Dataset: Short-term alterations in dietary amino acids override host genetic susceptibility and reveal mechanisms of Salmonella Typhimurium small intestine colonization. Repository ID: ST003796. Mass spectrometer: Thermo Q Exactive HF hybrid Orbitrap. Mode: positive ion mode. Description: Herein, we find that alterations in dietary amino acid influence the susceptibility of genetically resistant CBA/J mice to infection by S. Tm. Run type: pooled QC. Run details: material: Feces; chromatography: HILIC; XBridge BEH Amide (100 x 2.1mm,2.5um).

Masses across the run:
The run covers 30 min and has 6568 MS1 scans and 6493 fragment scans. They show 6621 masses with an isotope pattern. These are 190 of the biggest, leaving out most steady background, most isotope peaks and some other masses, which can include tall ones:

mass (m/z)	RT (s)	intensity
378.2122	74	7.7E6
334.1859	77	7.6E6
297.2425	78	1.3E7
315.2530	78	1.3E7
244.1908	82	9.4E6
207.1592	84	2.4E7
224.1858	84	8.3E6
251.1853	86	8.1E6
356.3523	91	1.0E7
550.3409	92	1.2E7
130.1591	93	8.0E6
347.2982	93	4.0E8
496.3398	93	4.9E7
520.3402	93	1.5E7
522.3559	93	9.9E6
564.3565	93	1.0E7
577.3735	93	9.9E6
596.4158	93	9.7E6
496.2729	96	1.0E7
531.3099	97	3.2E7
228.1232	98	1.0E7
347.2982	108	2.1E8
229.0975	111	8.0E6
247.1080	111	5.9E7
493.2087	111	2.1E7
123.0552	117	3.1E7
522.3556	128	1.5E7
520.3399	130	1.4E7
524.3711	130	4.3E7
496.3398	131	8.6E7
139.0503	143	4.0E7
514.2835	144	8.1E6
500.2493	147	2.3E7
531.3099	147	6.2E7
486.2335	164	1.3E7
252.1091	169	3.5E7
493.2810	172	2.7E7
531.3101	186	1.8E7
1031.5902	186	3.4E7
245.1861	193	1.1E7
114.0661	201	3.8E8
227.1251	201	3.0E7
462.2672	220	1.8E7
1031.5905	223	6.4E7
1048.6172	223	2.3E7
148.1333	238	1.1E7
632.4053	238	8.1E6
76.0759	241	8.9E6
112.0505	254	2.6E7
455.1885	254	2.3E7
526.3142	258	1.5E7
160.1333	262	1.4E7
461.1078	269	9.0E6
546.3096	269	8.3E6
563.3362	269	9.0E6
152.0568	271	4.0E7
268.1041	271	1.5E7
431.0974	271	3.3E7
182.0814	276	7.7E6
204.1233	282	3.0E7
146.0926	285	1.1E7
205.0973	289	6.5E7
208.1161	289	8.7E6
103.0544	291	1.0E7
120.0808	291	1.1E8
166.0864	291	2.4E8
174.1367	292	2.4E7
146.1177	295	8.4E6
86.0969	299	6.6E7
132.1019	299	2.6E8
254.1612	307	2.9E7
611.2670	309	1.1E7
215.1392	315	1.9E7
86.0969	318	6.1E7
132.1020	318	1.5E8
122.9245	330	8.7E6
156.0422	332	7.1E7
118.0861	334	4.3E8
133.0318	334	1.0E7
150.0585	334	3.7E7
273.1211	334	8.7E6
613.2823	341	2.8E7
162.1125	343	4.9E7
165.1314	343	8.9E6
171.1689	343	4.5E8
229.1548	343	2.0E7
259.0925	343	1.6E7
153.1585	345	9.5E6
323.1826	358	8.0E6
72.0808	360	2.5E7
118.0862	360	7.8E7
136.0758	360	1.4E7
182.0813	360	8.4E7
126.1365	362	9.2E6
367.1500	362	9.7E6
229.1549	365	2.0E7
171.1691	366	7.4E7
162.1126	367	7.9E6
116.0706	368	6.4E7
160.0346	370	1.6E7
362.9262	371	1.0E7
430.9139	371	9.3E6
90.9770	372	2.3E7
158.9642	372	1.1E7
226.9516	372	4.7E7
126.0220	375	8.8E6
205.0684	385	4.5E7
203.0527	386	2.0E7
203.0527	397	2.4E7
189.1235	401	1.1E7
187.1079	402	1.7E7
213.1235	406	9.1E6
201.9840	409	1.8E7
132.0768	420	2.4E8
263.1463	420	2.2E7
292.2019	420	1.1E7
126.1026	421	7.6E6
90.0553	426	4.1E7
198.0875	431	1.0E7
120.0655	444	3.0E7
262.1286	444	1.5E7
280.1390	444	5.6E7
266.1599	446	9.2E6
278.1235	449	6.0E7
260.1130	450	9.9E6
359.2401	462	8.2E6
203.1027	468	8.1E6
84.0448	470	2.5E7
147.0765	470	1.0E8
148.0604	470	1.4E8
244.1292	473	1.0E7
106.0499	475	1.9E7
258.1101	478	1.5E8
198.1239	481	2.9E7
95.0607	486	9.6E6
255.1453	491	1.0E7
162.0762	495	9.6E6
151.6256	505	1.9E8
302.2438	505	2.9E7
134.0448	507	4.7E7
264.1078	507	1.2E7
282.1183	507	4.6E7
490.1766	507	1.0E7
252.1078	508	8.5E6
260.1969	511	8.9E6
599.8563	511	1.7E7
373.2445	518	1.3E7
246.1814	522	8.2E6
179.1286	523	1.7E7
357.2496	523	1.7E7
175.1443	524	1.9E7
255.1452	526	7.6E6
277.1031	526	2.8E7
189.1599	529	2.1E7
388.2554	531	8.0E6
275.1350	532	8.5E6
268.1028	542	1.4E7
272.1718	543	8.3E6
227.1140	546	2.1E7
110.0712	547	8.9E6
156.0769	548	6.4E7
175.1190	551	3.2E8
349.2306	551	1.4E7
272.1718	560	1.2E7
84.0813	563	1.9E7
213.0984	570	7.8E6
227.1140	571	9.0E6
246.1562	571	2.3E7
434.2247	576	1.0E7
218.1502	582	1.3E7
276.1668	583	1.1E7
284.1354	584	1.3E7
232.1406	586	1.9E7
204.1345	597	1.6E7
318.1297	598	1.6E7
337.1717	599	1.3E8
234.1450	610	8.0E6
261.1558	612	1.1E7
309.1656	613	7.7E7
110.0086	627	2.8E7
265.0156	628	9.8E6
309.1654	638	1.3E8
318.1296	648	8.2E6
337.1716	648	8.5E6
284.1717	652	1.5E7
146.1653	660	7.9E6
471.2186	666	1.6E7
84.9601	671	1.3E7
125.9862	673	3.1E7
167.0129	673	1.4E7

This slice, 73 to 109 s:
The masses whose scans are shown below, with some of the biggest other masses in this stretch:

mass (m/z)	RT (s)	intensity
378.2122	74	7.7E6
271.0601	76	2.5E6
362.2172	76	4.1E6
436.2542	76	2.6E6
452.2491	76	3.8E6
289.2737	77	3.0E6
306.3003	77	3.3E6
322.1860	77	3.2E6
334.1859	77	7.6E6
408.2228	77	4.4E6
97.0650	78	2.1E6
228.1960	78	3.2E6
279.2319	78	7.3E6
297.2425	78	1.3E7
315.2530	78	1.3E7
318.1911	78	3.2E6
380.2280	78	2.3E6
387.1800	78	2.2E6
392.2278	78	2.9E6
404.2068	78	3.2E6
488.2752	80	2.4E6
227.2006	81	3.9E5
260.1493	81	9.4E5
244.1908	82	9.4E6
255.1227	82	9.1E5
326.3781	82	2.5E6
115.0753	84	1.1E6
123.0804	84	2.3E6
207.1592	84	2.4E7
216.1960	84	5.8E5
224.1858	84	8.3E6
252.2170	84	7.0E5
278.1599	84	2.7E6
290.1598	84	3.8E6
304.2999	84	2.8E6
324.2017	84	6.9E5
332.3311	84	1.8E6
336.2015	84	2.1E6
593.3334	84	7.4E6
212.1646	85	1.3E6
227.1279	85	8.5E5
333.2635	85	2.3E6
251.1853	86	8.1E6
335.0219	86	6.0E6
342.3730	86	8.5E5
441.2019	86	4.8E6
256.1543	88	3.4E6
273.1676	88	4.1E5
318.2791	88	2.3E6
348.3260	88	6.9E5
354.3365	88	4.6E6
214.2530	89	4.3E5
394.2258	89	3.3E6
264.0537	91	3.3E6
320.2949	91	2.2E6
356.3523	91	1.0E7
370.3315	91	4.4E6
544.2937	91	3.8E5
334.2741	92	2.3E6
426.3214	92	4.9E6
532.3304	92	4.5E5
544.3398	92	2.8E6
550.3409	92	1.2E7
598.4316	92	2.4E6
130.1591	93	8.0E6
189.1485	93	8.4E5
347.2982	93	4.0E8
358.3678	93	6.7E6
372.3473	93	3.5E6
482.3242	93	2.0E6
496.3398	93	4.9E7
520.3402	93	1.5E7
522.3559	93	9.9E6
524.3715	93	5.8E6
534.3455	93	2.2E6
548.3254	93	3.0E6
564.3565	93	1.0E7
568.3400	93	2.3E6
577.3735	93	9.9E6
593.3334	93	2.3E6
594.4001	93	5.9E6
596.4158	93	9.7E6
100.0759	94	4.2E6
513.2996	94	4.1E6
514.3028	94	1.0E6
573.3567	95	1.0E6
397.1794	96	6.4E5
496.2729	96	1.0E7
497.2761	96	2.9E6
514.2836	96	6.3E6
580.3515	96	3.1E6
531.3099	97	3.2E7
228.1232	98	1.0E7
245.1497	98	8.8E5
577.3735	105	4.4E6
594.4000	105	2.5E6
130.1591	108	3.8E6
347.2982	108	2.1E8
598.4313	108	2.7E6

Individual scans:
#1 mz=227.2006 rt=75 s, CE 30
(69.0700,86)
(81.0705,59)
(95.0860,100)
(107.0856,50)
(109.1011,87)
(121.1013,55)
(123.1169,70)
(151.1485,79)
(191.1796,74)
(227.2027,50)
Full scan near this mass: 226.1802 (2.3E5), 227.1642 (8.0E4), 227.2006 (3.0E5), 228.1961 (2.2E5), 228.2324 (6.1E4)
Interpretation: [M+H]+ of C14H26O2. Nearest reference: FA 14:1; the fit is partial. Double-bond position and branching are not determined.
Peaks:
- 69.0700 = C5H9+
- 81.0705 = C6H9+
- 95.0860 = C7H11+
- 107.0856 = C8H11+
- 109.1011 = C8H13+
- 121.1013 = C9H13+
- 123.1169 = C9H15+
- 191.1796 = C14H23+
- 227.2027 = C14H27O2+ (precursor)

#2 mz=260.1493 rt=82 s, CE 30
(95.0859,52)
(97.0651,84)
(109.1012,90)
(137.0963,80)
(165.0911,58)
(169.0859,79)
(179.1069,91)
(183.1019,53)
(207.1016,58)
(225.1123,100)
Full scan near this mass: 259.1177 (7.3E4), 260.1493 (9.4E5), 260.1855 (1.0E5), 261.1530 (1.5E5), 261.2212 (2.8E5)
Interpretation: Ion formula C12H22NO5+; adduct and structure open. Confidence 1.00.
Peaks:
- 95.0859 = C7H11+
- 97.0651 = C6H9O+
- 109.1012 = C8H13+
- 137.0963 = C9H13O+
- 165.0911 = C10H13O2+
- 169.0859 = C9H13O3+
- 179.1069 = C11H15O2+
- 183.1019 = C10H15O3+
- 207.1016 = C12H15O3+
- 225.1123 = C12H17O4+

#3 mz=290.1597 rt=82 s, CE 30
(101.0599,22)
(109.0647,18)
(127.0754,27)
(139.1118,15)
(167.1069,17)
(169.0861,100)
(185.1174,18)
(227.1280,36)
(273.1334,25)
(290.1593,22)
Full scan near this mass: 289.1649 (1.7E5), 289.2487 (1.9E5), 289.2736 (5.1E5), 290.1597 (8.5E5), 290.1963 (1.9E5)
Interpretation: Ion formula C13H24NO6+; adduct and structure open. Confidence 0.99.
Peaks:
- 101.0599 = C5H9O2+
- 109.0647 = C7H9O+
- 127.0754 = C7H11O2+
- 139.1118 = C9H15O+
- 167.1069 = C10H15O2+
- 169.0861 = C9H13O3+
- 185.1174 = C10H17O3+
- 227.1280 = C12H19O4+
- 273.1334 = C13H21O6+
- 290.1593 = C13H24NO6+ (precursor)

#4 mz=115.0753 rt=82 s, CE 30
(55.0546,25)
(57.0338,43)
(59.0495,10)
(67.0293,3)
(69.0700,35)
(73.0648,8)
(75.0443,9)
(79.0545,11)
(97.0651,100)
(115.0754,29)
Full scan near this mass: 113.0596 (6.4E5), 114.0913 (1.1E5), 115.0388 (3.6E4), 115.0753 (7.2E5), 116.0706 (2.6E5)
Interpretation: Ion formula C6H11O2+; adduct and structure open. Confidence 1.00.
Peaks:
- 55.0546 = C4H7+
- 57.0338 = C3H5O+
- 59.0495 = C3H7O+
- 69.0700 = C5H9+
- 73.0648 = C4H9O+
- 75.0443 = C3H7O2+
- 79.0545 = C6H7+
- 97.0651 = C6H9O+
- 115.0754 = C6H11O2+ (precursor)

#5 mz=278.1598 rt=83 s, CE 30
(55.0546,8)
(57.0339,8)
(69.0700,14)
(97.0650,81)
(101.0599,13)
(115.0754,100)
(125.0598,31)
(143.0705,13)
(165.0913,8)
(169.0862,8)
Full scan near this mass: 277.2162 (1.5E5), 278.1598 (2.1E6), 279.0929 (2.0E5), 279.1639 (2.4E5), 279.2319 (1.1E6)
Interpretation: Ion formula C12H24NO6+; adduct and structure open. Confidence 0.99.
Peaks:
- 55.0546 = C4H7+
- 57.0339 = C3H5O+
- 69.0700 = C5H9+
- 97.0650 = C6H9O+
- 101.0599 = C5H9O2+
- 115.0754 = C6H11O2+
- 125.0598 = C7H9O2+
- 143.0705 = C7H11O3+
- 165.0913 = C10H13O2+
- 169.0862 = C9H13O3+

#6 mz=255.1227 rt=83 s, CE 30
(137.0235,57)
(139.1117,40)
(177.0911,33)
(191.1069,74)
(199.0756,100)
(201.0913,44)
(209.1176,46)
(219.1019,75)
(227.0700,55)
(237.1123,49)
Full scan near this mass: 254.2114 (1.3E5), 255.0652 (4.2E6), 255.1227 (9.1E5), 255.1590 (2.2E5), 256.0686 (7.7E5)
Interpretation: C13H19O5+; most likely C13H18O5 as [M+H]+. No structure assigned. Confidence 0.85. The spectrum may be mixed.
Peaks:
- 137.0235 = C7H5O3+
- 139.1117 = C9H15O+
- 177.0911 = C11H13O2+
- 191.1069 = C12H15O2+
- 201.0913 = C13H13O2+
- 209.1176 = C12H17O3+
- 219.1019 = C13H15O3+
- 237.1123 = C13H17O4+

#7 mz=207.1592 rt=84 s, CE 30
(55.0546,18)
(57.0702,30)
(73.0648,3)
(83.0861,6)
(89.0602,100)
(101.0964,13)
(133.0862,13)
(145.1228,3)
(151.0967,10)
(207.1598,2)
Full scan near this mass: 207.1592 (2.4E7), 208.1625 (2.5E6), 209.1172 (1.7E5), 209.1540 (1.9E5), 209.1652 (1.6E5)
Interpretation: Ion formula C10H23O4+; adduct and structure open. Confidence 1.00.
Peaks:
- 55.0546 = C4H7+
- 57.0702 = C4H9+
- 83.0861 = C6H11+
- 89.0602 = C4H9O2+
- 101.0964 = C6H13O+
- 133.0862 = C6H13O3+
- 151.0967 = C6H15O4+
- 207.1598 = C10H23O4+ (precursor)

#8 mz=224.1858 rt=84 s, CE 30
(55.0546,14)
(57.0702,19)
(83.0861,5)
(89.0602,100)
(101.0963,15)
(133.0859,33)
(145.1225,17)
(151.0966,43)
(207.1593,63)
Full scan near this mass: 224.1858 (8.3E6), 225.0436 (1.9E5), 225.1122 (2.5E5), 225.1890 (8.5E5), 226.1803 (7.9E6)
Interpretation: [M+NH4]+ of C10H22O4: Triethylene glycol monobutyl ether, CCCCOCCOCCOCCO. Confidence 0.99. Likely class: Organooxygen compounds.
Possible structures for C10H22O4 [M+NH4]+ (probability):
- Triethylene glycol monobutyl ether, CCCCOCCOCCOCCO (0.99)
- none of these (0.01)
Peaks:
- 55.0546 = C4H7+
- 57.0702 = C4H9+ from *CCCC
- 83.0861 = C6H11+
- 89.0602 = C4H9O2+ from *CCOCCO
- 101.0963 = C6H13O+ from *CCOCCCC
- 145.1225 = C8H17O2+ from *CCOCCOCCCC
- 151.0966 = C6H15O4+ from *OCCOCCOCCO
- 207.1593 = C10H23O4+

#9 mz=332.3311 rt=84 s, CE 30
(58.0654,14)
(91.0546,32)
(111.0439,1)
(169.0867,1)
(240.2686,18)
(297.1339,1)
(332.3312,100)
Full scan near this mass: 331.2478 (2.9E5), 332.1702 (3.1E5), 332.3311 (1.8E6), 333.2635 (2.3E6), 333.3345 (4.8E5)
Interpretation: Ion formula C23H42N+; adduct and structure open. Confidence 1.00.
Peaks:
- 58.0654 = C3H8N+
- 91.0546 = C7H7+
- 240.2686 = C16H34N+
- 332.3312 = C23H42N+ (precursor)

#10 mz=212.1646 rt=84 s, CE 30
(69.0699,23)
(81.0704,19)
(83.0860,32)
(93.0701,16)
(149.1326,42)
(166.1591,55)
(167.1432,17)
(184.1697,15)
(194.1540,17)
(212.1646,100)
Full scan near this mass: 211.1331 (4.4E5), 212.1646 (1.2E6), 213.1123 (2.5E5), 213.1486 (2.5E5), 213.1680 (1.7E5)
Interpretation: Level 3: related to the [M+H-H2O]+ ion of Dodecanedioic acid, O=C(O)CCCCCCCCCCC(=O)O, with +HN -O (-0.9840 Da). That gives C12H22NO2+. The link is tentative.
Peaks:
- 69.0699 = C5H9+
- 81.0704 = C6H9+
- 83.0860 = C6H11+
- 93.0701 = C7H9+
- 149.1326 = C11H17+
- 166.1591 = C11H20N+
- 167.1432 = C11H19O+
- 212.1646 = C12H22NO2+ (precursor)

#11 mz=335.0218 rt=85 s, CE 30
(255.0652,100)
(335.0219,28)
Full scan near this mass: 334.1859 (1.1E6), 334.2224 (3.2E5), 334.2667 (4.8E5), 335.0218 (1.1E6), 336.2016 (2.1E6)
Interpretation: C15H11O7S+; most likely C15H10O7S as [M+H]+. No structure assigned. Confidence 0.99.
Possible structures for C15H10O7S [M+H]+ (probability):
- Daidzein 4'-sulfate, O=c1c(-c2ccc(OS(=O)(=O)O)cc2)coc2cc(O)ccc12 (0.19)
- [3-(4-hydroxyphenyl)-4-oxochromen-7-yl] hydrogen sulfate, O=c1c(-c2ccc(O)cc2)coc2cc(OS(=O)(=O)O)ccc12 (0.06)
- none of these (0.75)
Peaks:
- 255.0652 = C15H11O4+
- 335.0219 = C15H11O7S+ (precursor)

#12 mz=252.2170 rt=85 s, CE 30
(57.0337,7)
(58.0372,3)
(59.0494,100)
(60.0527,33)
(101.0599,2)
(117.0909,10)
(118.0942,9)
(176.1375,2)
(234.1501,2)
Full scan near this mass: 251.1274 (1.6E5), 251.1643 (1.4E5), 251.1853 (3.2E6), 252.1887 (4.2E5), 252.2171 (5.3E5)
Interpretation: C12H30NO4+; most likely C12H26O4 as [M+NH4]+. No structure assigned. Confidence 0.89. The spectrum may be mixed.
Peaks:
- 57.0337 = C3H5O+
- 59.0494 = C3H7O+
- 117.0909 = C6H13O2+

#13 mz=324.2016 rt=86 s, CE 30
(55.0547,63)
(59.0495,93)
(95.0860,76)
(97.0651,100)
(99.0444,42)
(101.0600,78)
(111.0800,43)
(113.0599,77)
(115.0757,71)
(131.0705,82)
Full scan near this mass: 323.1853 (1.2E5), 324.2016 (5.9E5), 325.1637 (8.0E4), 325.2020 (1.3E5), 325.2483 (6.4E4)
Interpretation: C14H30NO7+; most likely C14H26O7 as [M+NH4]+. No structure assigned. Confidence 0.88.
Peaks:
- 55.0547 = C4H7+
- 59.0495 = C3H7O+
- 95.0860 = C7H11+
- 97.0651 = C6H9O+
- 99.0444 = C5H7O2+
- 101.0600 = C5H9O2+
- 111.0800 = C7H11O+
- 113.0599 = C6H9O2+
- 115.0757 = C6H11O2+
- 131.0705 = C6H11O3+

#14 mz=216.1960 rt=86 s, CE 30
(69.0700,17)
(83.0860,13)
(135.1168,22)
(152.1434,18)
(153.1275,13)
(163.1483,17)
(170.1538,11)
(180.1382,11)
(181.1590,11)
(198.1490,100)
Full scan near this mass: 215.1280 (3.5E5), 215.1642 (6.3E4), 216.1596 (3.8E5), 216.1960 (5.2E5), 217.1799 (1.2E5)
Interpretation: Ion formula C12H26NO2+; adduct and structure open. Confidence 0.96.
Peaks:
- 69.0700 = C5H9+
- 83.0860 = C6H11+
- 135.1168 = C10H15+
- 152.1434 = C10H18N+
- 153.1275 = C10H17O+
- 163.1483 = C12H19+
- 170.1538 = C10H20NO+
- 181.1590 = C12H21O+

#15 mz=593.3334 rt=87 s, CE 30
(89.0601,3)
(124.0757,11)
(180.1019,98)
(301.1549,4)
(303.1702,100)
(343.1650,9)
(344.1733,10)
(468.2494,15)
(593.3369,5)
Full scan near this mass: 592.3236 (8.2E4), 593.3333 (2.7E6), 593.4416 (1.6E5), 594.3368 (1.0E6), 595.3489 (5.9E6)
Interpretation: [M+H]+ of C33H44N4O6; best candidate, uncertain: Urobilinogen, CCC1=C(C)C(Cc2[nH]c(Cc3[nH]c(CC4NC(=O)C(C)=C4CC)c(C)c3CCC(=O)O)c(CCC(=O)O)c2C)NC1=O. Confidence 0.70.
Possible structures for C33H44N4O6 [M+H]+ (probability):
- Urobilinogen, CCC1=C(C)C(Cc2[nH]c(Cc3[nH]c(CC4NC(=O)C(C)=C4CC)c(C)c3CCC(=O)O)c(CCC(=O)O)c2C)NC1=O (0.70)
- CCC1=C(C)C(Cc2[nH]c(Cc3[nH]c(CC4NC(=O)C(CC)=C4C)c(C)c3CCC(=O)O)c(CCC(=O)O)c2C)NC1=O (0.06)
- none of these (0.24)
Peaks:
- 124.0757 = C7H10NO+
- 180.1019 = C10H14NO2+
- 301.1549 = C17H21N2O3+
- 303.1702 = C17H23N2O3+
- 343.1650 = C19H23N2O4+
- 468.2494 = C26H34N3O5+
- 593.3369 = C33H45N4O6+ (precursor)

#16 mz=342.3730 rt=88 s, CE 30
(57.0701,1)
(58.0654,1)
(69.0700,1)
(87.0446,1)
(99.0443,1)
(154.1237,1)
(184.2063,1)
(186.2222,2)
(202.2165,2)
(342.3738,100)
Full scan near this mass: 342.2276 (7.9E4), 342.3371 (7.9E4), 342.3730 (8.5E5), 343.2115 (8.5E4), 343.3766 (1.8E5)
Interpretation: C22H48NO+; most likely C22H48NO as [M]+. No structure assigned. Confidence 0.83.
Possible structures for C22H48NO [M]+ (probability):
- CCCCCCCCCC[N+](C)(C)CCCCCCCCCCO (in silico) (0.15)
- decyl-(2-hydroxydecyl)-dimethylazanium, CCCCCCCCCC[N+](C)(C)CC(O)CCCCCCCC (0.04)
- none of these (0.81)
Peaks:
- 57.0701 = C4H9+
- 58.0654 = C3H8N+
- 69.0700 = C5H9+
- 184.2063 = C12H26N+
- 186.2222 = C12H28N+
- 202.2165 = C12H28NO+
- 342.3738 = C22H48NO+ (precursor)

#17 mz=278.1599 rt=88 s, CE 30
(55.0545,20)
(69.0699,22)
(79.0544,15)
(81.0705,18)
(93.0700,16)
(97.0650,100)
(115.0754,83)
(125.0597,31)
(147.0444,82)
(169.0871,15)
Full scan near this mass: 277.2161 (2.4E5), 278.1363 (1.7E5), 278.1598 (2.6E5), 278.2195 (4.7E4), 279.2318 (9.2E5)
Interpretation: C12H24NO6+; most likely C12H20O6 as [M+NH4]+. No structure assigned. Confidence 0.83.
Peaks:
- 55.0545 = C4H7+
- 69.0699 = C5H9+
- 79.0544 = C6H7+
- 81.0705 = C6H9+
- 93.0700 = C7H9+
- 97.0650 = C6H9O+
- 115.0754 = C6H11O2+
- 125.0597 = C7H9O2+
- 147.0444 = C9H7O2+

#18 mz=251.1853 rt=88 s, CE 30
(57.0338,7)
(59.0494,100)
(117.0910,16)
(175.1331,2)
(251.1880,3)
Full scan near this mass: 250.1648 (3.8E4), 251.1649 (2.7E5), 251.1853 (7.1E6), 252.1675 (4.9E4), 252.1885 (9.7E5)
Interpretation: [M+H]+ of C12H26O5; best candidate, uncertain: Tetrapropylene glycol, CC(O)COC(C)COC(C)COC(C)CO. Confidence 0.54. Likely class: Organooxygen compounds.
Possible structures for C12H26O5 [M+H]+ (probability):
- Tetrapropylene glycol, CC(O)COC(C)COC(C)COC(C)CO (0.54)
- CC(O)COCC(C)OC(C)COCC(C)O (0.07)
- 1-[2-[2-(2-hydroxypropoxy)propoxy]propoxy]propan-2-ol, CC(O)COCC(C)OCC(C)OCC(C)O (0.06)
- 3-[3-[3-(3-hydroxypropoxy)propoxy]propoxy]propan-1-ol, OCCCOCCCOCCCOCCCO (0.04)
- none of these (0.29)
Peaks:
- 57.0338 = C3H5O+
- 59.0494 = C3H7O+
- 117.0910 = C6H13O2+
- 251.1880 = C12H27O5+ (precursor)

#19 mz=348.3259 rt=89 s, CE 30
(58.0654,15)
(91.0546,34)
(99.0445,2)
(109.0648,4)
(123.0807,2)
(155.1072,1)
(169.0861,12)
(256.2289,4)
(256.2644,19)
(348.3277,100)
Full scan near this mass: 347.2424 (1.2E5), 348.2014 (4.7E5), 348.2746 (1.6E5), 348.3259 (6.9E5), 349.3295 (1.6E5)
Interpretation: C23H42NO+; most likely C23H42NO as [M]+. No structure assigned. Confidence 0.89. Likely class: Benzene and substituted derivatives. The spectrum may be mixed.
Possible structures for C23H42NO [M]+ (probability):
- C[N+](C)(CCCCCCCCCCCCCCO)Cc1ccccc1 (in silico) (0.18)
- none of these (0.82)
Peaks:
- 58.0654 = C3H8N+
- 91.0546 = C7H7+
- 109.0648 = C7H9O+
- 123.0807 = C8H11O+
- 256.2644 = C16H34NO+
- 348.3277 = C23H42NO+ (precursor)

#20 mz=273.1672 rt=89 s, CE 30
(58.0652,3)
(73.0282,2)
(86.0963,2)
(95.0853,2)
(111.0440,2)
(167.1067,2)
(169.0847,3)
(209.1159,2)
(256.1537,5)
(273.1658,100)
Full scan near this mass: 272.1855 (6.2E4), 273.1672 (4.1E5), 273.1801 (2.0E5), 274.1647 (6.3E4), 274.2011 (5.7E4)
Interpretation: Elutes with scan 18, and the two masses fit one molecule, C12H26O5, as [M+H]+ there and [M+Na]+ here. Without that clue: Small ions: 95.0853 C7H11+, 86.0963 C5H12N+, 73.0282 C3H5O2+, 58.0652 C3H8N+. Possible markers: 86.0963 (leucine or isoleucine immonium).

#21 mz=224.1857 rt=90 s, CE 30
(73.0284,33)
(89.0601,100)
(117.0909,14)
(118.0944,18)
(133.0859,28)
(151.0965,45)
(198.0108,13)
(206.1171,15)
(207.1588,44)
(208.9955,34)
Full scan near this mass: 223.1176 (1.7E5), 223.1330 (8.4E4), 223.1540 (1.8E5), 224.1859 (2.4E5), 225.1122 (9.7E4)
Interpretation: Tentatively Triethylene glycol monobutyl ether, CCCCOCCOCCOCCO or a related isomer (C10H22O4, [M+NH4]+). Confidence 0.55.
Possible structures for C10H22O4 [M+NH4]+ (probability):
- Triethylene glycol monobutyl ether, CCCCOCCOCCOCCO (0.33)
- none of these (0.67)
Peaks:
- 73.0284 = C3H5O2+
- 89.0601 = C4H9O2+
- 117.0909 = C6H13O2+
- 151.0965 = C6H15O4+
- 207.1588 = C10H23O4+

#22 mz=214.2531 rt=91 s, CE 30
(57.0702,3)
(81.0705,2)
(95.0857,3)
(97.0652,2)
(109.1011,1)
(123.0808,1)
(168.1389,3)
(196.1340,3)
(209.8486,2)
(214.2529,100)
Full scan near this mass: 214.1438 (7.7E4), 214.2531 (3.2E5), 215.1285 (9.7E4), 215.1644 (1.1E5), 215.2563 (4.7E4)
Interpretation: Ion formula probably C14H32N+. This spectrum alone may not be enough to confirm it.

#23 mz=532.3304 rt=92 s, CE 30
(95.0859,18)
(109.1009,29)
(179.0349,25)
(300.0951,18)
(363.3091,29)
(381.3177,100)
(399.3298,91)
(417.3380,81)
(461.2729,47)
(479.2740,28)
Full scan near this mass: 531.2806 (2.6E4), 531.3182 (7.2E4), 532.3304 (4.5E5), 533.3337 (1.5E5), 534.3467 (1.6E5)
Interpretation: C27H50NO7S+; most likely C27H46O7S as [M+NH4]+. No structure assigned. Confidence 0.75.
Peaks:
- 95.0859 = C7H11+
- 109.1009 = C8H13+
- 179.0349 = C9H7O4+
- 363.3091 = C24H43S+
- 399.3298 = C24H47O2S+
- 461.2729 = C27H41O4S+

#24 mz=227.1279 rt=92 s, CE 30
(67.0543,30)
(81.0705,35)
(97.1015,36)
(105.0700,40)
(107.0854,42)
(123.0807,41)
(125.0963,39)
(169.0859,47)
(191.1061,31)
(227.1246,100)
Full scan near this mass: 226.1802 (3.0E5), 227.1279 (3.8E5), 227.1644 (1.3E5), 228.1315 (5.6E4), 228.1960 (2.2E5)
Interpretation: Appears at about the same time as scan 3, which has this ion among its fragments, so it may be a piece broken off in the ion source. From this scan alone: Neutral losses: 2 H2O to 191.1061, C6H10O4 to 81.0705. Small ions: 125.0963 C8H13O+, 123.0807 C8H11O+, 107.0854 C8H11+, 105.0700 C8H9+, 97.1015 C7H13+, 67.0543 C5H7+.

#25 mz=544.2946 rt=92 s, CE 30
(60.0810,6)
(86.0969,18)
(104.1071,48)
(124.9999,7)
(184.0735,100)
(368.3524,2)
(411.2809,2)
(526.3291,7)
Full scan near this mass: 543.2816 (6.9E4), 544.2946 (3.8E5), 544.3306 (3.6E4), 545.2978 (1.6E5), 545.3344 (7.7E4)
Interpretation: Small ions: 104.1071 C5H14NO+, 86.0969 C5H12N+, 60.0810 C3H10N+. Possible markers: 104.1071 (choline).

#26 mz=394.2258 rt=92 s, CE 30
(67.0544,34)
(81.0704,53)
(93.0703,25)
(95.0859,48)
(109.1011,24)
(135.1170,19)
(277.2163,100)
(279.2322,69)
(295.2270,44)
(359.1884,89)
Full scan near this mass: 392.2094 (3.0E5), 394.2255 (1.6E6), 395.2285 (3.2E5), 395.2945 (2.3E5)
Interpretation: C18H36NO6S+; most likely C18H32O6S as [M+NH4]+. No structure assigned. Confidence 0.89.
Peaks:
- 67.0544 = C5H7+
- 81.0704 = C6H9+
- 93.0703 = C7H9+
- 95.0859 = C7H11+
- 109.1011 = C8H13+
- 135.1170 = C10H15+
- 295.2270 = C18H31O3+
- 359.1884 = C18H31O5S+

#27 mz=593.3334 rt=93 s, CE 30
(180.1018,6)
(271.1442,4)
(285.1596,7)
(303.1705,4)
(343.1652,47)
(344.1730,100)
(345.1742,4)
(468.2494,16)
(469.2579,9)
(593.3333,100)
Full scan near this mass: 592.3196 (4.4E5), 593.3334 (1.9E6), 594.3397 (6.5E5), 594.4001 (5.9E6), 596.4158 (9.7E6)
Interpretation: C33H45N4O6+; most likely C33H44N4O6 as [M+H]+. No structure assigned. Confidence 0.74. Likely class: Tetrapyrroles and derivatives.
Possible structures for C33H44N4O6 [M+H]+ (probability):
- CCC1=C(C)C(Cc2[nH]c(C=C3N=C(CC4NC(=O)C(C)C4CC)C(C)=C3CCC(=O)O)c(CCC(=O)O)c2C)NC1=O (in silico) (0.16)
- none of these (0.84)
Peaks:
- 180.1018 = C10H14NO2+
- 285.1596 = C17H21N2O2+
- 343.1652 = C19H23N2O4+
- 344.1730 = C19H24N2O4+•
- 468.2494 = C26H34N3O5+
- 469.2579 = C28H37O6+
- 593.3333 = C33H45N4O6+ (precursor)

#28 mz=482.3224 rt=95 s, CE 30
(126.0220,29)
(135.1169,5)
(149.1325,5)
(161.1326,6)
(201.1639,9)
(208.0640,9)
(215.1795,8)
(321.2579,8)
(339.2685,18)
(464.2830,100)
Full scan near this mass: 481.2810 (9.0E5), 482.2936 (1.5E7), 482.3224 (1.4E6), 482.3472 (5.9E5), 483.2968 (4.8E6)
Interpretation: Small ions: 161.1326 C12H17+, 149.1325 C11H17+, 135.1169 C10H15+. The spectrum may be mixed.

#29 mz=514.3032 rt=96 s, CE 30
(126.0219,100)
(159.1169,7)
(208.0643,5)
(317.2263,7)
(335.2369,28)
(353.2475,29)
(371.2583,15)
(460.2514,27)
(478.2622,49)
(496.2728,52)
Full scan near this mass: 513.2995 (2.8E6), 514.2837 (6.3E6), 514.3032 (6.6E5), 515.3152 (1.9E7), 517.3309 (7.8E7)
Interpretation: C26H45N2O6S+; most likely C26H41NO6S as [M+NH4]+. No structure assigned. The selected precursor is its M+1 isotope peak. Confidence 0.90. The spectrum may be mixed.

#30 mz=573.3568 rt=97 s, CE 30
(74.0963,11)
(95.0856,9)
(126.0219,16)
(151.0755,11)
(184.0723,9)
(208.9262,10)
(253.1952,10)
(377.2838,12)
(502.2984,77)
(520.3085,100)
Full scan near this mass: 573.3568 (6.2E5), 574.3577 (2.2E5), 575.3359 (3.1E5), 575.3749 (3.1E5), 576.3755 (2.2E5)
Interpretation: C29H53N2O7S+; most likely C29H49NO7S as [M+NH4]+. No structure assigned. Confidence 0.87.
Possible structures for C29H49NO7S [M+NH4]+ (probability):
- CC(=CCCC(C)C1CCC2C3C(O)CC4CC(O)CCC4(C)C3CC(O)C12C)C(=O)NCCS(=O)(=O)O (in silico) (0.15)
- none of these (0.85)
Peaks:
- 74.0963 = C4H12N+
- 95.0856 = C7H11+
- 126.0219 = C2H8NO3S+
- 151.0755 = C9H11O2+
- 253.1952 = C19H25+
- 502.2984 = C29H44NO4S+
- 520.3085 = C29H46NO5S+

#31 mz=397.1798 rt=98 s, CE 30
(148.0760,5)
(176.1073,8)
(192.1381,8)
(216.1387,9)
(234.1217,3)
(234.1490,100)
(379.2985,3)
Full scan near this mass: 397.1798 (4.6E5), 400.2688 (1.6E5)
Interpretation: Ion formula probably C19H29N2O5S+. Confidence 0.56.
Peaks:
- 148.0760 = C9H10NO+
- 176.1073 = C11H14NO+
- 192.1381 = C12H18NO+
- 216.1387 = C14H18NO+
- 234.1490 = C14H20NO2+

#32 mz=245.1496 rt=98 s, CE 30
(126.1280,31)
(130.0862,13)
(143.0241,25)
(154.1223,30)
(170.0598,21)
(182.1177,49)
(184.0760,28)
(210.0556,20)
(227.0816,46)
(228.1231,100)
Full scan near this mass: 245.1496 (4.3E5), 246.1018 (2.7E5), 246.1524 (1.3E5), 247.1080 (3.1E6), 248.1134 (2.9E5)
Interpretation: Neutral losses: NH3 to 228.1231. Small ions: 154.1223 C9H16NO+, 130.0862 C6H12NO2+, 126.1280 C8H16N+.

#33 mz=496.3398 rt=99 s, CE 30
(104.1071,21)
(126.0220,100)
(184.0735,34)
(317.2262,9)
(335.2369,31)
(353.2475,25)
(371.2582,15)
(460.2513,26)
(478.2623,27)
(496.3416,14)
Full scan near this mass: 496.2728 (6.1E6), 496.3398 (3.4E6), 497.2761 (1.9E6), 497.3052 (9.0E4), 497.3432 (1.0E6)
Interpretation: Ion formula C24H51NO7P+; adduct and structure open. This scan alone may not settle the call. The spectrum may be mixed.

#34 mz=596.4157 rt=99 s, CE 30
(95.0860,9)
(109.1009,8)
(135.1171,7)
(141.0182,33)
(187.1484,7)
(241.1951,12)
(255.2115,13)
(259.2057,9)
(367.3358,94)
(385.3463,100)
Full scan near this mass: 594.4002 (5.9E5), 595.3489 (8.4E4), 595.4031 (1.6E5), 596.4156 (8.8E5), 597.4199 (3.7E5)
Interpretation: C33H58NO8+; most likely C33H54O8 as [M+NH4]+. No structure assigned. Confidence 0.71.
Peaks:
- 95.0860 = C7H11+
- 109.1009 = C8H13+
- 135.1171 = C10H15+
- 141.0182 = C6H5O4+
- 187.1484 = C14H19+
- 241.1951 = C18H25+
- 255.2115 = C19H27+
- 259.2057 = C18H27O+
- 367.3358 = C27H43+
- 385.3463 = C27H45O+

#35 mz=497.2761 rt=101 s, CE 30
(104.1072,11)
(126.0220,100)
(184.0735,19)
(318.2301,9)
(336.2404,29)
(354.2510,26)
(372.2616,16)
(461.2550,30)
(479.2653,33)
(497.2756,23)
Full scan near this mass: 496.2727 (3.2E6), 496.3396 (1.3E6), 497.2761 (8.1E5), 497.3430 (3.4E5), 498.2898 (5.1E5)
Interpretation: Neutral losses: H2O to 479.2653, 2 H2O to 461.2550. Small ions: 104.1072 C5H14NO+.

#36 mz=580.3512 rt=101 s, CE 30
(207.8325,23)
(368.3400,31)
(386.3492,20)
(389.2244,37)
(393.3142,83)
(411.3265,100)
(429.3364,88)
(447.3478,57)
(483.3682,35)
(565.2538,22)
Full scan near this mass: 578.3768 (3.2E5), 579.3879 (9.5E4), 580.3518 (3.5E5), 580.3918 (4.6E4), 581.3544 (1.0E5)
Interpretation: Ion formula C28H54NO9S+; adduct and structure open. This scan alone may not settle the call.

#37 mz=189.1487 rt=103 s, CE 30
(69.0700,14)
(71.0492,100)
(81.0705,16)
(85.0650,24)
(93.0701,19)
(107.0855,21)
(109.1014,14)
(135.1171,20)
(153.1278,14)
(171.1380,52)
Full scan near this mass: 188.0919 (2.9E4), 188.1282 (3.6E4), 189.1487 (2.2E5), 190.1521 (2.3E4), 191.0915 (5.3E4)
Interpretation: C10H21O3+; most likely C10H20O3 as [M+H]+. No structure assigned. Confidence 0.96.
Possible structures for C10H20O3 [M+H]+ (probability):
- 10-Hydroxydecanoic acid, O=C(O)CCCCCCCCCO (0.06)
- 2,6-Dimethyl-7-octene-2,3,6-triol, C=CC(C)(O)CCC(O)C(C)(C)O (0.04)
- none of these (0.90)
Peaks:
- 69.0700 = C5H9+
- 71.0492 = C4H7O+
- 81.0705 = C6H9+
- 85.0650 = C5H9O+
- 93.0701 = C7H9+
- 107.0855 = C8H11+
- 109.1014 = C8H13+
- 135.1171 = C10H15+
- 153.1278 = C10H17O+
- 171.1380 = C10H19O2+

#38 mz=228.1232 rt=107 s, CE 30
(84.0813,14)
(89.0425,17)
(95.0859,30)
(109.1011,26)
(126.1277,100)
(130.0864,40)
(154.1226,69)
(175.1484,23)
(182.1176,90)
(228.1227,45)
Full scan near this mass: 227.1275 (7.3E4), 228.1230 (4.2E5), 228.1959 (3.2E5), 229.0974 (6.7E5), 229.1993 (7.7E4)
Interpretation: C11H18NO4+; most likely C11H17NO4 as [M+H]+. No structure assigned. Confidence 0.76.
Peaks:
- 84.0813 = C5H10N+
- 95.0859 = C7H11+
- 109.1011 = C8H13+
- 126.1277 = C8H16N+
- 130.0864 = C6H12NO2+
- 154.1226 = C9H16NO+
- 182.1176 = C10H16NO2+
- 228.1227 = C11H18NO4+ (precursor)

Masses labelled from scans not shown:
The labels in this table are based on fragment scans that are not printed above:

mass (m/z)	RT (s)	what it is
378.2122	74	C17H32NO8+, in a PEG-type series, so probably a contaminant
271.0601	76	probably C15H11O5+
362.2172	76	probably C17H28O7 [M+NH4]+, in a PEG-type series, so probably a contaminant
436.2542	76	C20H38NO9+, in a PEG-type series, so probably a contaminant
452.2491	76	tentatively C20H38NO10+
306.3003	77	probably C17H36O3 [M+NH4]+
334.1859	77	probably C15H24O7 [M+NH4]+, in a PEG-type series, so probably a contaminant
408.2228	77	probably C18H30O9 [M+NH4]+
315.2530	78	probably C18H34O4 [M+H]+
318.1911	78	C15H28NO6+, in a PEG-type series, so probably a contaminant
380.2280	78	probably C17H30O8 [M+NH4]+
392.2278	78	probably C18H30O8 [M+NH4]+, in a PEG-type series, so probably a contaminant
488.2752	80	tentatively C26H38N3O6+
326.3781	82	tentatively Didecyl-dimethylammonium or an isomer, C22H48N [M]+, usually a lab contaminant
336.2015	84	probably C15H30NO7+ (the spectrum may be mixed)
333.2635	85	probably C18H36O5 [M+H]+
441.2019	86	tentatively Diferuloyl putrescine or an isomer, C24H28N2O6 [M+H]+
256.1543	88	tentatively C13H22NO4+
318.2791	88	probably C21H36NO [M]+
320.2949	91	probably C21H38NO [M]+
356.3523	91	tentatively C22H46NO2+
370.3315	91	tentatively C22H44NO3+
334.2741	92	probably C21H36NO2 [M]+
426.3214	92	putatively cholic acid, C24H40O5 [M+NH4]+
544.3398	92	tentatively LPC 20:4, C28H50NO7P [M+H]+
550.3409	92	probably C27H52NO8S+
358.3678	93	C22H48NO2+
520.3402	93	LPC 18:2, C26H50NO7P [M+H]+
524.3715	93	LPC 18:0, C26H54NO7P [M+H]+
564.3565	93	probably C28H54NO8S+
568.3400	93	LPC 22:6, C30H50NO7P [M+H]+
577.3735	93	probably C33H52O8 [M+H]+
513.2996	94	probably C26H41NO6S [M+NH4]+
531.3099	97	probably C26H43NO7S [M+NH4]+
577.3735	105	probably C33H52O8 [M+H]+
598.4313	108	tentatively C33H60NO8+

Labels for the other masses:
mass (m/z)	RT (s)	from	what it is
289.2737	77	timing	probably [M+H]+ of the molecule that gives 306.3003 (C17H36O3)
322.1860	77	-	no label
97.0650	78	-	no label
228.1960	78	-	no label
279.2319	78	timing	probably [M+H-2H2O]+ of the molecule that gives 315.2530 (C18H34O4)
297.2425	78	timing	probably [M+H-H2O]+ of the molecule that gives 315.2530 (C18H34O4)
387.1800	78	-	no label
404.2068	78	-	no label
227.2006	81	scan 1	tentatively FA 14:1 or an isomer, C14H26O2 [M+H]+
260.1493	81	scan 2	C12H22NO5+, in a PEG-type series, so probably a contaminant
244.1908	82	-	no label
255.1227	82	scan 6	probably C13H18O5 [M+H]+ (the spectrum may be mixed)
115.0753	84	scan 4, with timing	C6H11O2+, probably an in-source fragment of the molecule that gives 278.1599 (C12H20O6)
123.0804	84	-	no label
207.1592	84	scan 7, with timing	probably [M+H]+ of the molecule that gives 224.1858 (Triethylene glycol monobutyl ether), usually a lab contaminant
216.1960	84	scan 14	C12H26NO2+
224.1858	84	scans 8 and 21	Triethylene glycol monobutyl ether, C10H22O4 [M+NH4]+, usually a lab contaminant
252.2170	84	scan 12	probably C12H26O4 [M+NH4]+ (the spectrum may be mixed)
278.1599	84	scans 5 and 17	probably C12H20O6 [M+NH4]+
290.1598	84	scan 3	C13H24NO6+, in a PEG-type series, so probably a contaminant
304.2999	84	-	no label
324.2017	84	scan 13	probably C14H26O7 [M+NH4]+
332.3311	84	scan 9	C23H42N+
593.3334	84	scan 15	tentatively Urobilinogen, C33H44N4O6 [M+H]+
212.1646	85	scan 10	C12H22NO2+
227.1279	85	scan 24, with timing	probably an in-source fragment of the molecule that gives 290.1598 (C13H24NO6+), in a PEG-type series, so probably a contaminant
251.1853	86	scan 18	tentatively Tetrapropylene glycol, C12H26O5 [M+H]+, usually a lab contaminant
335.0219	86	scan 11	probably C15H10O7S [M+H]+
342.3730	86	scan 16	probably C22H48NO [M]+
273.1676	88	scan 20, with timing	probably [M+Na]+ of the molecule that gives 251.1853 (tentatively Tetrapropylene glycol), usually a lab contaminant
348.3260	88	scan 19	probably C23H42NO [M]+ (the spectrum may be mixed)
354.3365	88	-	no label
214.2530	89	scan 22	tentatively C14H32N+
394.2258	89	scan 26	probably C18H32O6S [M+NH4]+
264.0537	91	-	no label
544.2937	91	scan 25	no label
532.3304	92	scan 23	probably C27H46O7S [M+NH4]+
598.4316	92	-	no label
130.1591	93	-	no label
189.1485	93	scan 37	probably C10H20O3 [M+H]+
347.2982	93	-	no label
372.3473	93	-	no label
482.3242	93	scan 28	no label
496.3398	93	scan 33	probably C24H51NO7P+ (the spectrum may be mixed)
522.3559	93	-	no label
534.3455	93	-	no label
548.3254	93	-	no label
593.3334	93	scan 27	probably C33H44N4O6 [M+H]+
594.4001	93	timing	probably [M+NH4]+ of the molecule that gives 577.3735 (C33H52O8)
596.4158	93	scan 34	probably C33H54O8 [M+NH4]+
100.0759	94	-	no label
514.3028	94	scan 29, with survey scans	probably an isotope peak of 513.2996
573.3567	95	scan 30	probably C29H49NO7S [M+NH4]+
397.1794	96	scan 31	tentatively C19H29N2O5S+
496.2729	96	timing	probably [M+H-H2O]+ of the molecule that gives 531.3099 (C26H43NO7S)
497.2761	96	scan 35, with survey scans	probably an isotope peak of 496.2729
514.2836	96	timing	probably [M+H]+ of the molecule that gives 531.3099 (C26H43NO7S)
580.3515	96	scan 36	probably C28H54NO9S+
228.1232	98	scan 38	probably C11H17NO4 [M+H]+
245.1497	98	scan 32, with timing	probably [M+NH4]+ of the molecule that gives 228.1232 (C11H17NO4)
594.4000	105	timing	probably [M+NH4]+ of the molecule that gives 577.3735 (C33H52O8)
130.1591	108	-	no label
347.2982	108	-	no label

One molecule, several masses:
- At 77 s, 2 masses probably come from one molecule, C17H36O3: 306.3003 [M+NH4]+ and 289.2737 [M+H]+.
- At 78 s, 3 masses probably come from one molecule, C18H34O4: 315.2530 [M+H]+, 297.2425 [M+H-H2O]+ and 279.2319 [M+H-2H2O]+.
- At 84 s, 2 masses probably come from one molecule, Triethylene glycol monobutyl ether (C10H22O4), usually a lab contaminant: 224.1858 [M+NH4]+ and 207.1592 [M+H]+.
- At 84 s, 2 masses probably come from one molecule, C12H20O6: 278.1599 [M+NH4]+ and 115.0753 fragment.
- At 86 s, 2 masses probably come from one molecule, tentatively Tetrapropylene glycol (C12H26O5), usually a lab contaminant: 251.1853 [M+H]+ and 273.1676 [M+Na]+.
- At 93 s, 2 masses probably come from one molecule, C33H52O8: 577.3735 [M+H]+ and 594.4001 [M+NH4]+.
- At 97 s, 3 masses probably come from one molecule, C26H43NO7S: 531.3099 [M+NH4]+, 514.2836 [M+H]+ and 496.2729 [M+H-H2O]+.
- At 98 s, 2 masses probably come from one molecule, C11H17NO4: 228.1232 [M+H]+ and 245.1497 [M+NH4]+.
- At 105 s, 2 masses probably come from one molecule, C33H52O8: 577.3735 [M+H]+ and 594.4000 [M+NH4]+.